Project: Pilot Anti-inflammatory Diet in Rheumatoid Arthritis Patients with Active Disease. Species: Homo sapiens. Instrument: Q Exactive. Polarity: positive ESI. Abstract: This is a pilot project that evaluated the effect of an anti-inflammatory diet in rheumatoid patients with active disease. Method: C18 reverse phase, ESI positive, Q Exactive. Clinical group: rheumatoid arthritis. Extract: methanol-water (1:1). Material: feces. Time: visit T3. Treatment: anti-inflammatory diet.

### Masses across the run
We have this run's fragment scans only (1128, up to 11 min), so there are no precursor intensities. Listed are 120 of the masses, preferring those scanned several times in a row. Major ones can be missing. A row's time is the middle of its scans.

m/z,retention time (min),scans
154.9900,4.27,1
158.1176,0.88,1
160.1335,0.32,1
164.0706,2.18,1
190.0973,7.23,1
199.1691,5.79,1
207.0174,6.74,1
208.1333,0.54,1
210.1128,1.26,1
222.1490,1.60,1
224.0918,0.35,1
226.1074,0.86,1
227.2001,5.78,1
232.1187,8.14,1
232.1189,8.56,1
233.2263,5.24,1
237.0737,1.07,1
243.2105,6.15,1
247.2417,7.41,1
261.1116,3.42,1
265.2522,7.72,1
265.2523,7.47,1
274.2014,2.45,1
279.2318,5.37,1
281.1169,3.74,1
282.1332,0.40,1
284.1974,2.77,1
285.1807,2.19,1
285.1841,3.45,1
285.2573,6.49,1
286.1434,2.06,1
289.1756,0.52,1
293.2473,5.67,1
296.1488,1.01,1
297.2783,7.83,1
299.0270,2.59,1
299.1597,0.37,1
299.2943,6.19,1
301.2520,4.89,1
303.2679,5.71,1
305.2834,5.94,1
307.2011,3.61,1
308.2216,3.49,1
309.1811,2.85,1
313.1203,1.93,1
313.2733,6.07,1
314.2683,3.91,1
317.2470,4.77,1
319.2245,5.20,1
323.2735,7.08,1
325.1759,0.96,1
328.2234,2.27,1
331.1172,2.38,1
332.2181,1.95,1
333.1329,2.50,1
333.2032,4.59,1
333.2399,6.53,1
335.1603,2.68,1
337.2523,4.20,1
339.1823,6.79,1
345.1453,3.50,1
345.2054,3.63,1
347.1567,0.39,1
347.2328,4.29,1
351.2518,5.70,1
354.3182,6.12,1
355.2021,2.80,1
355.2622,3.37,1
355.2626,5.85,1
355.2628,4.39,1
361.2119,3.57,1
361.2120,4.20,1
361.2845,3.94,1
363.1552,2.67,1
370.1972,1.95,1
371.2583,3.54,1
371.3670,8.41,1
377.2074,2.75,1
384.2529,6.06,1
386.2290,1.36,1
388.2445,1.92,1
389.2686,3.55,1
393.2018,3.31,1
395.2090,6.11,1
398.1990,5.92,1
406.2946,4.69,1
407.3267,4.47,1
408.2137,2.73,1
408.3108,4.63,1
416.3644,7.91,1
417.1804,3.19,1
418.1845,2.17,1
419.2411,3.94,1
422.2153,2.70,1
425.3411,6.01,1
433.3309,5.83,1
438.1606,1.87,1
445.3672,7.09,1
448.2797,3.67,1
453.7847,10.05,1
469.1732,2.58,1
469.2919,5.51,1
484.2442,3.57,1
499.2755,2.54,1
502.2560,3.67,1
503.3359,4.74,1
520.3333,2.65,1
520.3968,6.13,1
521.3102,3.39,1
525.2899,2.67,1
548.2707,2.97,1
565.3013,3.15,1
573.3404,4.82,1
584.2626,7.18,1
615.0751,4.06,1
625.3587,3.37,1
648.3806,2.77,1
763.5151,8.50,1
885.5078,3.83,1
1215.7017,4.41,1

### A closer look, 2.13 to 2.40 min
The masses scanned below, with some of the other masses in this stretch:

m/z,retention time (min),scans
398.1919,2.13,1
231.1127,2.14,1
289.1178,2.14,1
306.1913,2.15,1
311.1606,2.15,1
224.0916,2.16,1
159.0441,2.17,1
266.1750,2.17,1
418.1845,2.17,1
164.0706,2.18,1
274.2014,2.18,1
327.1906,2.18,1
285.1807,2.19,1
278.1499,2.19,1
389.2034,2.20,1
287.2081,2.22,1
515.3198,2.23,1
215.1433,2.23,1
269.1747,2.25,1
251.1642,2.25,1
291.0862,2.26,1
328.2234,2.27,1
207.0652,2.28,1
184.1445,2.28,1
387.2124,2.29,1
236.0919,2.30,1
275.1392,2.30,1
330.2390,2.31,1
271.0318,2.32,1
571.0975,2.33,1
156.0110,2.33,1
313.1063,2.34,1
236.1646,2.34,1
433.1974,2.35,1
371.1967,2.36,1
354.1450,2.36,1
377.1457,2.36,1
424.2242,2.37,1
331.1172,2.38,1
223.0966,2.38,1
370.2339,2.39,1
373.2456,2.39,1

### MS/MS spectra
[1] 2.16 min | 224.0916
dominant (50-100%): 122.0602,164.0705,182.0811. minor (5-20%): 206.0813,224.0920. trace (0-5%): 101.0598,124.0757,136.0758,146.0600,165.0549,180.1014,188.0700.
Ion C11H14NO4+, likely [M+H]+ of C11H13NO4; structure open. Confidence 0.98. Likely class: Phenylpropanoic acids.
Fragment ions:
- 224.0920 = C11H14NO4+ (precursor)
- 206.0813 = C11H12NO3+ loss of H2O
- 182.0811 = C9H12NO3+ loss of C2H2O
- 164.0705 = C9H10NO2+ loss of C2H4O2
- 122.0602 = C7H8NO+
Ranked candidates for C11H13NO4 [M+H]+:
- 26% 3-(3-acetamido-4-hydroxyphenyl)propanoic acid, CC(=O)Nc1cc(CCC(=O)O)ccc1O
- 74% not listed

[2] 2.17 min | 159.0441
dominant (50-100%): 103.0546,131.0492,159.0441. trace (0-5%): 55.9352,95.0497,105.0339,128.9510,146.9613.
Ion formula C10H7O2+; adduct and structure open. Confidence 1.00.
Fragment ions:
- 159.0441 = C10H7O2+ (precursor)
- 131.0492 = C9H7O+ loss of CO
- 103.0546 = C8H7+ loss of C2O2

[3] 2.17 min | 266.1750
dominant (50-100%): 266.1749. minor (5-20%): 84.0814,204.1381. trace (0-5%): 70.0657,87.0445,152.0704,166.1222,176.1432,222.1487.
Ion formula C15H24NO3+; adduct and structure open. Confidence 0.98.
Fragment ions:
- 266.1749 = C15H24NO3+ (precursor)
- 222.1487 = C13H20NO2+ loss of C2H4O
- 204.1381 = C13H18NO+ loss of C2H6O2
- 176.1432 = C12H18N+ loss of C3H6O3
- 166.1222 = C10H16NO+
- 152.0704 = C8H10NO2+
- 87.0445 = C4H7O2+
- 84.0814 = C5H10N+
- 70.0657 = C4H8N+
Ranked candidates for C15H23NO3 [M+H]+:
- 26% O=C1CCCC2CC3(CCC24CCCN14)OCCO3
- 74% not listed

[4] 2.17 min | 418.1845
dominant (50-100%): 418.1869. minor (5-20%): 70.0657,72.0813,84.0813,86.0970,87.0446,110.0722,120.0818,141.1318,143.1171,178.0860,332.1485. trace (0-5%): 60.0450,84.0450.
Small ions: 87.0446 C4H7O2+, 86.0970 C5H12N+, 84.0813 C5H10N+, 84.0450 C4H6NO+, 72.0813 C4H10N+, 70.0657 C4H8N+, 60.0450 C2H6NO+. Possible markers: 86.0970 (leucine or isoleucine immonium), 84.0813 (lysine or pipecolate immonium), 84.0450 (glutamate or glutamine fragment).

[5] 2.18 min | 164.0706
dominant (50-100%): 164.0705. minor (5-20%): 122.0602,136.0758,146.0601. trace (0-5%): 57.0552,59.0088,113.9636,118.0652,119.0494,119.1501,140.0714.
Ion formula C9H10NO2+; adduct and structure open. Possibly formed in the source. Confidence 1.00.
Fragment ions:
- 164.0705 = C9H10NO2+ (precursor)
- 146.0601 = C9H8NO+ loss of H2O
- 136.0758 = C8H10NO+ loss of CO
- 122.0602 = C7H8NO+ loss of C2H2O
- 118.0652 = C8H8N+ loss of CH2O2

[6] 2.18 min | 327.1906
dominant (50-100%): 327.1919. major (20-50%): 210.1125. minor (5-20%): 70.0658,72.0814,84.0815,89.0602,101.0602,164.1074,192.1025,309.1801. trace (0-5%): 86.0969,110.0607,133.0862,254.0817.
Ion C16H27N2O5+, likely [M+H]+ of C16H26N2O5; structure open. Confidence 0.72. Likely class: Carboxylic acids and derivatives.
Fragment ions:
- 327.1919 = C16H27N2O5+ (precursor)
- 210.1125 = C11H16NO3+
- 192.1025 = C11H14NO2+
- 164.1074 = C10H14NO+
- 133.0862 = C6H13O3+
- 110.0607 = C6H8NO+
- 101.0602 = C5H9O2+
- 89.0602 = C4H9O2+
- 86.0969 = C5H12N+
- 84.0815 = C5H10N+
- 72.0814 = C4H10N+
- 70.0658 = C4H8N+

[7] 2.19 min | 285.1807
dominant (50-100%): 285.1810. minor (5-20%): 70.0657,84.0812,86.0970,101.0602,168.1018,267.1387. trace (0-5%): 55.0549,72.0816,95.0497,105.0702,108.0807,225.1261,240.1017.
Best ion formula, uncertain: C14H25N2O4+. Confidence 0.70.
Fragment ions:
- 285.1810 = C14H25N2O4+ (precursor)
- 168.1018 = C9H14NO2+
- 108.0807 = C7H10N+
- 105.0702 = C8H9+
- 101.0602 = C5H9O2+
- 95.0497 = C6H7O+
- 86.0970 = C5H12N+
- 84.0812 = C5H10N+
- 72.0816 = C4H10N+
- 70.0657 = C4H8N+
- 55.0549 = C4H7+

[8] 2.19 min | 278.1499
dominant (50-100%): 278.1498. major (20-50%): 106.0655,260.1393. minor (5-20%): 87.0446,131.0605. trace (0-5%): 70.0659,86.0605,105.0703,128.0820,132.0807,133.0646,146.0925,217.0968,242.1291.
Best ion formula, uncertain: C14H20N3O3+. Confidence 0.51.
Fragment ions:
- 278.1498 = C14H20N3O3+ (precursor)
- 260.1393 = C14H18N3O2+ loss of H2O
- 242.1291 = C14H16N3O+ loss of 2 H2O
- 217.0968 = C12H13N2O2+ loss of C2H7NO
- 146.0925 = C5H12N3O2+
- 132.0807 = C9H10N+
- 131.0605 = C8H7N2+
- 128.0820 = C5H10N3O+
- 106.0655 = C7H8N+
- 105.0703 = C8H9+
- 87.0446 = C4H7O2+
- 86.0605 = C4H8NO+
- 70.0659 = C4H8N+

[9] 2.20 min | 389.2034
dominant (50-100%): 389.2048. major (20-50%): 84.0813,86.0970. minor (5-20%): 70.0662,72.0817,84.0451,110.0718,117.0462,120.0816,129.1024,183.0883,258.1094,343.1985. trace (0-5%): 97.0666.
Best ion formula, uncertain: C16H29N4O7+. The call may need more than this one scan. Confidence 0.53.
Fragment ions:
- 389.2048 = C16H29N4O7+ (precursor)
- 343.1985 = C15H27N4O5+ loss of CH2O2
- 258.1094 = C10H16N3O5+
- 183.0883 = C7H11N4O2+
- 129.1024 = C6H13N2O+
- 120.0816 = C8H10N+
- 110.0718 = C5H8N3+
- 86.0970 = C5H12N+
- 84.0813 = C5H10N+
- 84.0451 = C4H6NO+
- 72.0817 = C4H10N+
- 70.0662 = C4H8N+

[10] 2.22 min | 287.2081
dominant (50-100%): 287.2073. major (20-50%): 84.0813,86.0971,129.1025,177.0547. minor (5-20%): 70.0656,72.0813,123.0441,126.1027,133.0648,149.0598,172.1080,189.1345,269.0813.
Small ions: 172.1080 C7H14N3O2+, 129.1025 C6H13N2O+, 126.1027 C6H12N3+, 86.0971 C5H12N+, 84.0813 C5H10N+, 72.0813 C4H10N+, 70.0656 C4H8N+. Possible markers: 86.0971 (leucine or isoleucine immonium), 84.0813 (lysine or pipecolate immonium), 70.0656 (proline immonium).

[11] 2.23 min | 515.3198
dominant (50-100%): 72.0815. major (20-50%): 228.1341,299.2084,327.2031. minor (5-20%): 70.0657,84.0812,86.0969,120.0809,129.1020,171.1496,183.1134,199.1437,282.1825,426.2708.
Ion C23H43N6O7+, likely [M+H]+ of C23H42N6O7; structure open. Confidence 0.81. Likely class: Carboxylic acids and derivatives.
Fragment ions:
- 426.2708 = C20H36N5O5+ loss of C3H7NO2
- 327.2031 = C15H27N4O4+
- 299.2084 = C14H27N4O3+
- 282.1825 = C14H24N3O3+
- 228.1341 = C10H18N3O3+
- 199.1437 = C10H19N2O2+
- 183.1134 = C9H15N2O2+
- 171.1496 = C9H19N2O+
- 129.1020 = C6H13N2O+
- 120.0809 = C8H10N+
- 86.0969 = C5H12N+
- 84.0812 = C5H10N+
- 72.0815 = C4H10N+
- 70.0657 = C4H8N+
Ranked candidates for C23H42N6O7 [M+H]+:
- 13% CC(NC(=O)C(NC(=O)C(C)NC(=O)CNC(=O)C(NC(=O)C(N)C(C)C)C(C)C)C(C)C)C(=O)O (in silico)
- 87% not listed

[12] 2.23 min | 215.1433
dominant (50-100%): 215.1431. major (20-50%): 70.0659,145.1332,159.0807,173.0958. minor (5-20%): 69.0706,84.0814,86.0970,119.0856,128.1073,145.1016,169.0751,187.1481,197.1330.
Mass differences fit H2O to 197.1330, CO to 187.1481, C3H6 to 173.0958, C4H8 to 159.0807. Small ions: 145.1016 C11H13+, 119.0856 C9H11+, 69.0706 C5H9+.

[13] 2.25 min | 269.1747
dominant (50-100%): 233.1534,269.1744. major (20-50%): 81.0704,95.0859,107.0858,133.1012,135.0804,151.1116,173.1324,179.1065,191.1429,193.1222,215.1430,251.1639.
Ion C15H25O4+, likely [M+H]+ of C15H24O4; structure open. Confidence 0.89.
Fragment ions:
- 269.1744 = C15H25O4+ (precursor)
- 251.1639 = C15H23O3+ loss of H2O
- 233.1534 = C15H21O2+ loss of 2 H2O
- 215.1430 = C15H19O+ loss of 3 H2O
- 193.1222 = C12H17O2+ loss of C3H8O2
- 191.1429 = C13H19O+ loss of C2H6O3
- 179.1065 = C11H15O2+ loss of C4H10O2
- 173.1324 = C13H17+
- 151.1116 = C10H15O+
- 135.0804 = C9H11O+
- 133.1012 = C10H13+
- 107.0858 = C8H11+
- 95.0859 = C7H11+
- 81.0704 = C6H9+
Ranked candidates for C15H24O4 [M+H]+:
- 10% Deoxydihydro-artemisinin, CC1CCC2C(C)C(O)OC3OC4(C)CCC1C32O4
- 3% CC1CCC2C(C)COC3OC4(C)CCC1C32OO4
- 87% not listed

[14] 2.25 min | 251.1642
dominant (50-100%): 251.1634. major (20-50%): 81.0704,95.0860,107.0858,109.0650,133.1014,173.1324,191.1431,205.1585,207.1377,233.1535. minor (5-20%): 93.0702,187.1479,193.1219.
Comes out with scan 13, and the two masses fit one molecule, C15H24O4, as [M+H]+ there and [M+H-H2O]+ here. That would make the ion C15H23O3+.
Fragment ions:
- 251.1634 = C15H23O3+ (precursor)
- 233.1535 = C15H21O2+ loss of H2O
- 207.1377 = C13H19O2+ loss of C2H4O
- 205.1585 = C14H21O+ loss of CH2O2
- 193.1219 = C12H17O2+ loss of C3H6O
- 191.1431 = C13H19O+ loss of C2H4O2
- 187.1479 = C14H19+ loss of CH2O2 + H2O
- 173.1324 = C13H17+ loss of C2H6O3
- 133.1014 = C10H13+
- 109.0650 = C7H9O+
- 107.0858 = C8H11+
- 95.0860 = C7H11+
- 93.0702 = C7H9+
- 81.0704 = C6H9+

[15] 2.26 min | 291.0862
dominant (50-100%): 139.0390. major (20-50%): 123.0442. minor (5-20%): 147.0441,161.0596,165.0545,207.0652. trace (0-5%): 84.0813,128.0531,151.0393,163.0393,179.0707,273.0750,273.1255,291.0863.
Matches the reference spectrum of epicatechin. Formula C15H14O6, ion [M+H]+, structure c12cc(O)cc(O)c1CC(O)C(c1ccc(O)c(O)c1)O2. The isomer 3`,4,4`,5,7-Pentahydroxyflavan (Oc1cc(O)c2c(c1)OC(c1ccc(O)c(O)c1)CC2O) fits about as well. Class: Flavonoids.
Fragment ions:
- 291.0863 = C15H15O6+ (precursor)
- 207.0652 = C11H11O4+ loss of C4H4O2
- 179.0707 = C10H11O3+
- 165.0545 = C9H9O3+
- 163.0393 = C9H7O3+
- 161.0596 = C10H9O2+
- 151.0393 = C8H7O3+
- 147.0441 = C9H7O2+
- 139.0390 = C7H7O3+
- 123.0442 = C7H7O2+

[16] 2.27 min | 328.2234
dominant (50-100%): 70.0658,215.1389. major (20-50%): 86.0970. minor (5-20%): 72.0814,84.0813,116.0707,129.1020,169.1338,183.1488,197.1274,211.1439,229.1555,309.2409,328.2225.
Ion C16H30N3O4+, likely [M+H]+ of C16H29N3O4; structure open. Confidence 0.99.
Fragment ions:
- 328.2225 = C16H30N3O4+ (precursor)
- 229.1555 = C11H21N2O3+ loss of C5H9NO
- 215.1389 = C10H19N2O3+
- 211.1439 = C11H19N2O2+
- 183.1488 = C10H19N2O+
- 169.1338 = C9H17N2O+
- 129.1020 = C6H13N2O+
- 116.0707 = C5H10NO2+
- 86.0970 = C5H12N+
- 84.0813 = C5H10N+
- 72.0814 = C4H10N+
- 70.0658 = C4H8N+
Ranked candidates for C16H29N3O4 [M+H]+:
- 28% Ile-Pro-Val, CCC(C)C(N)C(=O)N1CCCC1C(=O)NC(C(=O)O)C(C)C
- 10% Leu-Pro-Val, CC(C)CC(N)C(=O)N1CCCC1C(=O)NC(C(=O)O)C(C)C
- 3% CCC(C)C(NC(=O)C1CCCN1C(=O)C(N)C(C)C)C(=O)O
- 59% not listed

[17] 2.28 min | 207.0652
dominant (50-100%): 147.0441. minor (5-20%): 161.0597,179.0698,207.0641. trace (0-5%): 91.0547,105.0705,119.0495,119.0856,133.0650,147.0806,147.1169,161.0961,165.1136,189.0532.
Ion formula C11H11O4+; adduct and structure open. Confidence 1.00.
Fragment ions:
- 207.0641 = C11H11O4+ (precursor)
- 179.0698 = C10H11O3+ loss of CO
- 161.0597 = C10H9O2+ loss of CH2O2
- 147.0441 = C9H7O2+ loss of C2H4O2
Ranked candidates for C11H10O4 [M+H]+:
- 13% Cinnamic acid, p-hydroxy-, acetate, CC(=O)Oc1ccc(C=CC(=O)O)cc1
- 3% acetyl (E)-3-(4-hydroxyphenyl)prop-2-enoate, CC(=O)OC(=O)C=Cc1ccc(O)cc1
- 84% not listed

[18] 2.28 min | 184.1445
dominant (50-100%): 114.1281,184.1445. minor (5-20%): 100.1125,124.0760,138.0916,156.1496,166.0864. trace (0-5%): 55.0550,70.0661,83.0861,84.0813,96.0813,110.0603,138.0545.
Ion C9H18N3O+, likely [M+H]+ of C9H17N3O; structure open. Confidence 0.89. Likely class: Carboxylic acids and derivatives.
Fragment ions:
- 184.1445 = C9H18N3O+ (precursor)
- 156.1496 = C8H18N3+ loss of CO
- 138.0916 = C8H12NO+ loss of CH6N2
- 124.0760 = C7H10NO+ loss of C2H8N2
- 114.1281 = C7H16N+ loss of C2H2N2O
- 100.1125 = C6H14N+ loss of C3H4N2O
- 83.0861 = C6H11+
Ranked candidates for C9H17N3O [M+H]+:
- 16% CCCCCC1C(=O)N=C(N)N1C (in silico)
- 84% not listed

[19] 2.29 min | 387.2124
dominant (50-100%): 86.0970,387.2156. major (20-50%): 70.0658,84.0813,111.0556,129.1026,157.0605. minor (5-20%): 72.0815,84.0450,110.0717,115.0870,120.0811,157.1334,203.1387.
Small ions: 157.1334 C8H17N2O+, 129.1026 C6H13N2O+, 120.0811 C8H10N+, 115.0870 C5H11N2O+, 111.0556 C5H7N2O+, 110.0717 C5H8N3+, 86.0970 C5H12N+, 84.0813 C5H10N+, 84.0450 C4H6NO+, 70.0658 C4H8N+. Possible markers: 86.0970 (leucine or isoleucine immonium), 84.0813 (lysine or pipecolate immonium), 84.0450 (glutamate or glutamine fragment).

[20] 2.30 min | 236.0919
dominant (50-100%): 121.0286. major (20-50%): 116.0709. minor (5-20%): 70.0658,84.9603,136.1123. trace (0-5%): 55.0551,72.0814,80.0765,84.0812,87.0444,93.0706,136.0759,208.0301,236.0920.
Ion C12H14NO4+, likely [M+H]+ of C12H13NO4; structure open. Confidence 0.95.
Fragment ions:
- 236.0920 = C12H14NO4+ (precursor)
- 136.1123 = C9H14N+ loss of C3O4
- 136.0759 = C8H10NO+
- 121.0286 = C7H5O2+
- 116.0709 = C5H10NO2+
- 70.0658 = C4H8N+

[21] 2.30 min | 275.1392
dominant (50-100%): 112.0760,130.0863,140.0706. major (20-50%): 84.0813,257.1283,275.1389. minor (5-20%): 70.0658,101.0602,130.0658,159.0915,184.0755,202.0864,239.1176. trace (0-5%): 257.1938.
Ion C15H19N2O3+, likely [M+H]+ of C15H18N2O3; structure open. Confidence 0.94.
Fragment ions:
- 275.1389 = C15H19N2O3+ (precursor)
- 257.1283 = C15H17N2O2+ loss of H2O
- 239.1176 = C15H15N2O+ loss of 2 H2O
- 202.0864 = C12H12NO2+ loss of C3H7NO
- 184.0755 = C12H10NO+ loss of C3H9NO2
- 159.0915 = C10H11N2+
- 140.0706 = C7H10NO2+
- 130.0863 = C6H12NO2+
- 130.0658 = C9H8N+
- 112.0760 = C6H10NO+
- 101.0602 = C5H9O2+
- 84.0813 = C5H10N+
- 70.0658 = C4H8N+
Ranked candidates for C15H18N2O3 [M+H]+:
- 10% O=C(O)CCCCNCC(=O)c1c[nH]c2ccccc12 (in silico)
- 90% not listed

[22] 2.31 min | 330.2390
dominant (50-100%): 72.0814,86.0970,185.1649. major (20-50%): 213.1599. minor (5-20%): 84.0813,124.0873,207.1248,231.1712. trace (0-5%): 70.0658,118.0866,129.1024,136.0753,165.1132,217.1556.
Ion C16H32N3O4+, likely [M+H]+ of C16H31N3O4; structure open. Confidence 0.99.
Fragment ions:
- 231.1712 = C11H23N2O3+ loss of C5H9NO
- 217.1556 = C10H21N2O3+
- 213.1599 = C11H21N2O2+
- 185.1649 = C10H21N2O+
- 124.0873 = C6H10N3+
- 86.0970 = C5H12N+
- 84.0813 = C5H10N+
- 72.0814 = C4H10N+
- 70.0658 = C4H8N+
Ranked candidates for C16H31N3O4 [M+H]+:
- 11% Leu-Val-Val, CC(C)CC(N)C(=O)NC(C(=O)NC(C(=O)O)C(C)C)C(C)C
- 5% Ile-Val-Val, CCC(C)C(N)C(=O)NC(C(=O)NC(C(=O)O)C(C)C)C(C)C
- 5% Val-Ile-Val, CCC(C)C(NC(=O)C(N)C(C)C)C(=O)NC(C(=O)O)C(C)C
- 3% Val-Leu-Val, CC(C)CC(NC(=O)C(N)C(C)C)C(=O)NC(C(=O)O)C(C)C
- 76% not listed

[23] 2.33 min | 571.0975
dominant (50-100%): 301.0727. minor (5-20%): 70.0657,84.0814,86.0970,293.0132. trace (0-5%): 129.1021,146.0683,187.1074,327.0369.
Small ions: 86.0970 C5H12N+, 84.0814 C5H10N+, 70.0657 C4H8N+.

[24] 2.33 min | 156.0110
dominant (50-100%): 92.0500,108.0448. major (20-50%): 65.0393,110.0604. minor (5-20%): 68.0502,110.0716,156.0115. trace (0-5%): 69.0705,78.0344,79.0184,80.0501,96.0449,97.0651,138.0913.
Likely Sulfanilic acid, Nc1ccc(S(=O)(=O)O)cc1 (C6H7NO3S, [M+H-H2O]+). Confidence 0.86. Likely class: Benzene and substituted derivatives.
Fragment ions:
- 156.0115 = C6H6NO2S+ (precursor)
- 108.0448 = C6H6NO+ loss of OS
- 92.0500 = C6H6N+ (*c1ccc(N)cc1)
- 68.0502 = C4H6N+ loss of C2O2S
- 65.0393 = C5H5+ loss of CHNO2S
Ranked candidates for C6H7NO3S [M+H-H2O]+:
- 86% Sulfanilic acid, Nc1ccc(S(=O)(=O)O)cc1
- 14% not listed

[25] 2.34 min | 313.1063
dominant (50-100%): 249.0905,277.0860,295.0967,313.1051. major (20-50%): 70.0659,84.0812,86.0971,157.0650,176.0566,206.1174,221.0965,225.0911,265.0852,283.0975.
Candidate ion formulas, none certain: C10H21N2O7S+, score 0.23. Mass differences fit H2O to 295.0967, CH2O to 283.0975, 2 H2O to 277.0860, CH2O2 + H2O to 249.0905. Small ions: 86.0971 C5H12N+, 84.0812 C5H10N+. Possible markers: 86.0971 (leucine or isoleucine immonium), 84.0812 (lysine or pipecolate immonium).

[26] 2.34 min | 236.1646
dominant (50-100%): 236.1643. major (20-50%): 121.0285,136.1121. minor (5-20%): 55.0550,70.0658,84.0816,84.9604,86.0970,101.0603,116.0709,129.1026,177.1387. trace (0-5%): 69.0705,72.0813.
Ion formula C14H22NO2+; adduct and structure open. Confidence 0.97.
Fragment ions:
- 236.1643 = C14H22NO2+ (precursor)
- 136.1121 = C9H14N+
- 121.0285 = C7H5O2+
- 116.0709 = C5H10NO2+
- 101.0603 = C5H9O2+
- 86.0970 = C5H12N+
- 84.0816 = C5H10N+
- 72.0813 = C4H10N+
- 70.0658 = C4H8N+
- 69.0705 = C5H9+
- 55.0550 = C4H7+
Ranked candidates for C14H21NO2 [M+H]+:
- 26% 5-hydroxy-N-(4-propylphenyl)pentanamide, CCCc1ccc(NC(=O)CCCCO)cc1
- 4% 5-hydroxy-N-(4-propan-2-ylphenyl)pentanamide, CC(C)c1ccc(NC(=O)CCCCO)cc1
- 70% not listed

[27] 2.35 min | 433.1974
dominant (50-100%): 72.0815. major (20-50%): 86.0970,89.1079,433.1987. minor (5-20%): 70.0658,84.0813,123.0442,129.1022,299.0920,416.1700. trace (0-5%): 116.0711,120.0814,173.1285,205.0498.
Candidate ion formulas, none certain: C22H29N2O7+, score 0.28. Small ions: 129.1022 C6H13N2O+, 123.0442 C7H7O2+, 89.1079 C4H13N2+, 86.0970 C5H12N+, 84.0813 C5H10N+, 72.0815 C4H10N+, 70.0658 C4H8N+. Possible markers: 86.0970 (leucine or isoleucine immonium).

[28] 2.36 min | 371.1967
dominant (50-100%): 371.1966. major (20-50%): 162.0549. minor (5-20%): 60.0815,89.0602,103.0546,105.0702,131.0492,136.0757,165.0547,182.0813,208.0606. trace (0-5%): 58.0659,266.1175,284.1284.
Ion C21H27N2O4+, likely [M]+ of C21H27N2O4; structure open. This scan alone may not settle the call. Confidence 0.74.
Fragment ions:
- 371.1966 = C21H27N2O4+ (precursor)
- 284.1284 = C17H18NO3+ loss of C4H9NO
- 266.1175 = C17H16NO2+
- 208.0606 = C10H10NO4+
- 182.0813 = C9H12NO3+
- 165.0547 = C9H9O3+
- 162.0549 = C9H8NO2+
- 136.0757 = C8H10NO+
- 131.0492 = C9H7O+
- 105.0702 = C8H9+
- 103.0546 = C8H7+
- 60.0815 = C3H10N+
- 58.0659 = C3H8N+
Ranked candidates for C21H27N2O4 [M]+:
- 13% C[N+](C)(C)C(Cc1ccccc1)C(=O)NC(Cc1ccc(O)cc1)C(=O)O (in silico)
- 87% not listed

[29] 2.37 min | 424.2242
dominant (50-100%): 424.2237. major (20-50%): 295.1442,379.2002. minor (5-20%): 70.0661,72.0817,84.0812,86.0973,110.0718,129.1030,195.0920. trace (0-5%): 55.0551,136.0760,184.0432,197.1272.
Small ions: 136.0760 C8H10NO+, 129.1030 C6H13N2O+, 110.0718 C5H8N3+, 84.0812 C5H10N+. Possible markers: 110.0718 (histidine immonium), 84.0812 (lysine or pipecolate immonium).

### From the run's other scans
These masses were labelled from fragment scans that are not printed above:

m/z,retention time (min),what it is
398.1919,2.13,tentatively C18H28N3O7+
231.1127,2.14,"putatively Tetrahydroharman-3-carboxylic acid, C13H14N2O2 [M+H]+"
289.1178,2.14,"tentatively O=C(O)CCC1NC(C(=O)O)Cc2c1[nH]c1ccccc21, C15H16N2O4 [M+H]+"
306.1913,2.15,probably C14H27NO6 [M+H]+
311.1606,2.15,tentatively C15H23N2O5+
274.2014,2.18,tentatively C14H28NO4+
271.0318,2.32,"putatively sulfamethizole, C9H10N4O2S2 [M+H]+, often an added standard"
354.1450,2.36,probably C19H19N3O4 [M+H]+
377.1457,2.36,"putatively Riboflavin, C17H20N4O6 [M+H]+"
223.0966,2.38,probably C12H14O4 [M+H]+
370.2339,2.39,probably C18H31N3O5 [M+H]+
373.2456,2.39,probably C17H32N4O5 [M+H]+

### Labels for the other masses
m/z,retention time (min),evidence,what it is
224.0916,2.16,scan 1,probably C11H13NO4 [M+H]+
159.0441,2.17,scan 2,C10H7O2+
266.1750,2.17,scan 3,C15H24NO3+
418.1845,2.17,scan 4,unknown
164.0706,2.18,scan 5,C9H10NO2+
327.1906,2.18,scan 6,probably C16H26N2O5 [M+H]+
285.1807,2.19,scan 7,tentatively C14H25N2O4+
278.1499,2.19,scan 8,tentatively C14H20N3O3+
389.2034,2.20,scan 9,tentatively C16H29N4O7+
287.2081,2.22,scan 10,unknown
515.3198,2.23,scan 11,probably C23H42N6O7 [M+H]+
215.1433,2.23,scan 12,unknown
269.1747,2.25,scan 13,probably C15H24O4 [M+H]+
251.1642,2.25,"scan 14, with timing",probably [M+H-H2O]+ of the molecule that gives 269.1747 (C15H24O4)
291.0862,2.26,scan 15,"putatively epicatechin or an isomer, C15H14O6 [M+H]+"
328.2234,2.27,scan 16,probably C16H29N3O4 [M+H]+
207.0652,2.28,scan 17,C11H11O4+
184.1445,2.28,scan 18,probably C9H17N3O [M+H]+
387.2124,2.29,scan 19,unknown
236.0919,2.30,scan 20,probably C12H13NO4 [M+H]+
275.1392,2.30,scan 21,probably C15H18N2O3 [M+H]+
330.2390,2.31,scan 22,probably C16H31N3O4 [M+H]+
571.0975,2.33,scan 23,unknown
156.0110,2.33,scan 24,"likely Sulfanilic acid, C6H7NO3S [M+H-H2O]+, usually a lab contaminant"
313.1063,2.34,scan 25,unknown
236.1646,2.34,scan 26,C14H22NO2+
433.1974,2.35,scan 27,unknown
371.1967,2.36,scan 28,probably C21H27N2O4 [M]+
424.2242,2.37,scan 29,unknown
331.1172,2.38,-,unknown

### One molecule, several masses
- At 2.25 min, 2 masses probably come from one molecule, C15H24O4: 269.1747 [M+H]+ and 251.1642 [M+H-H2O]+.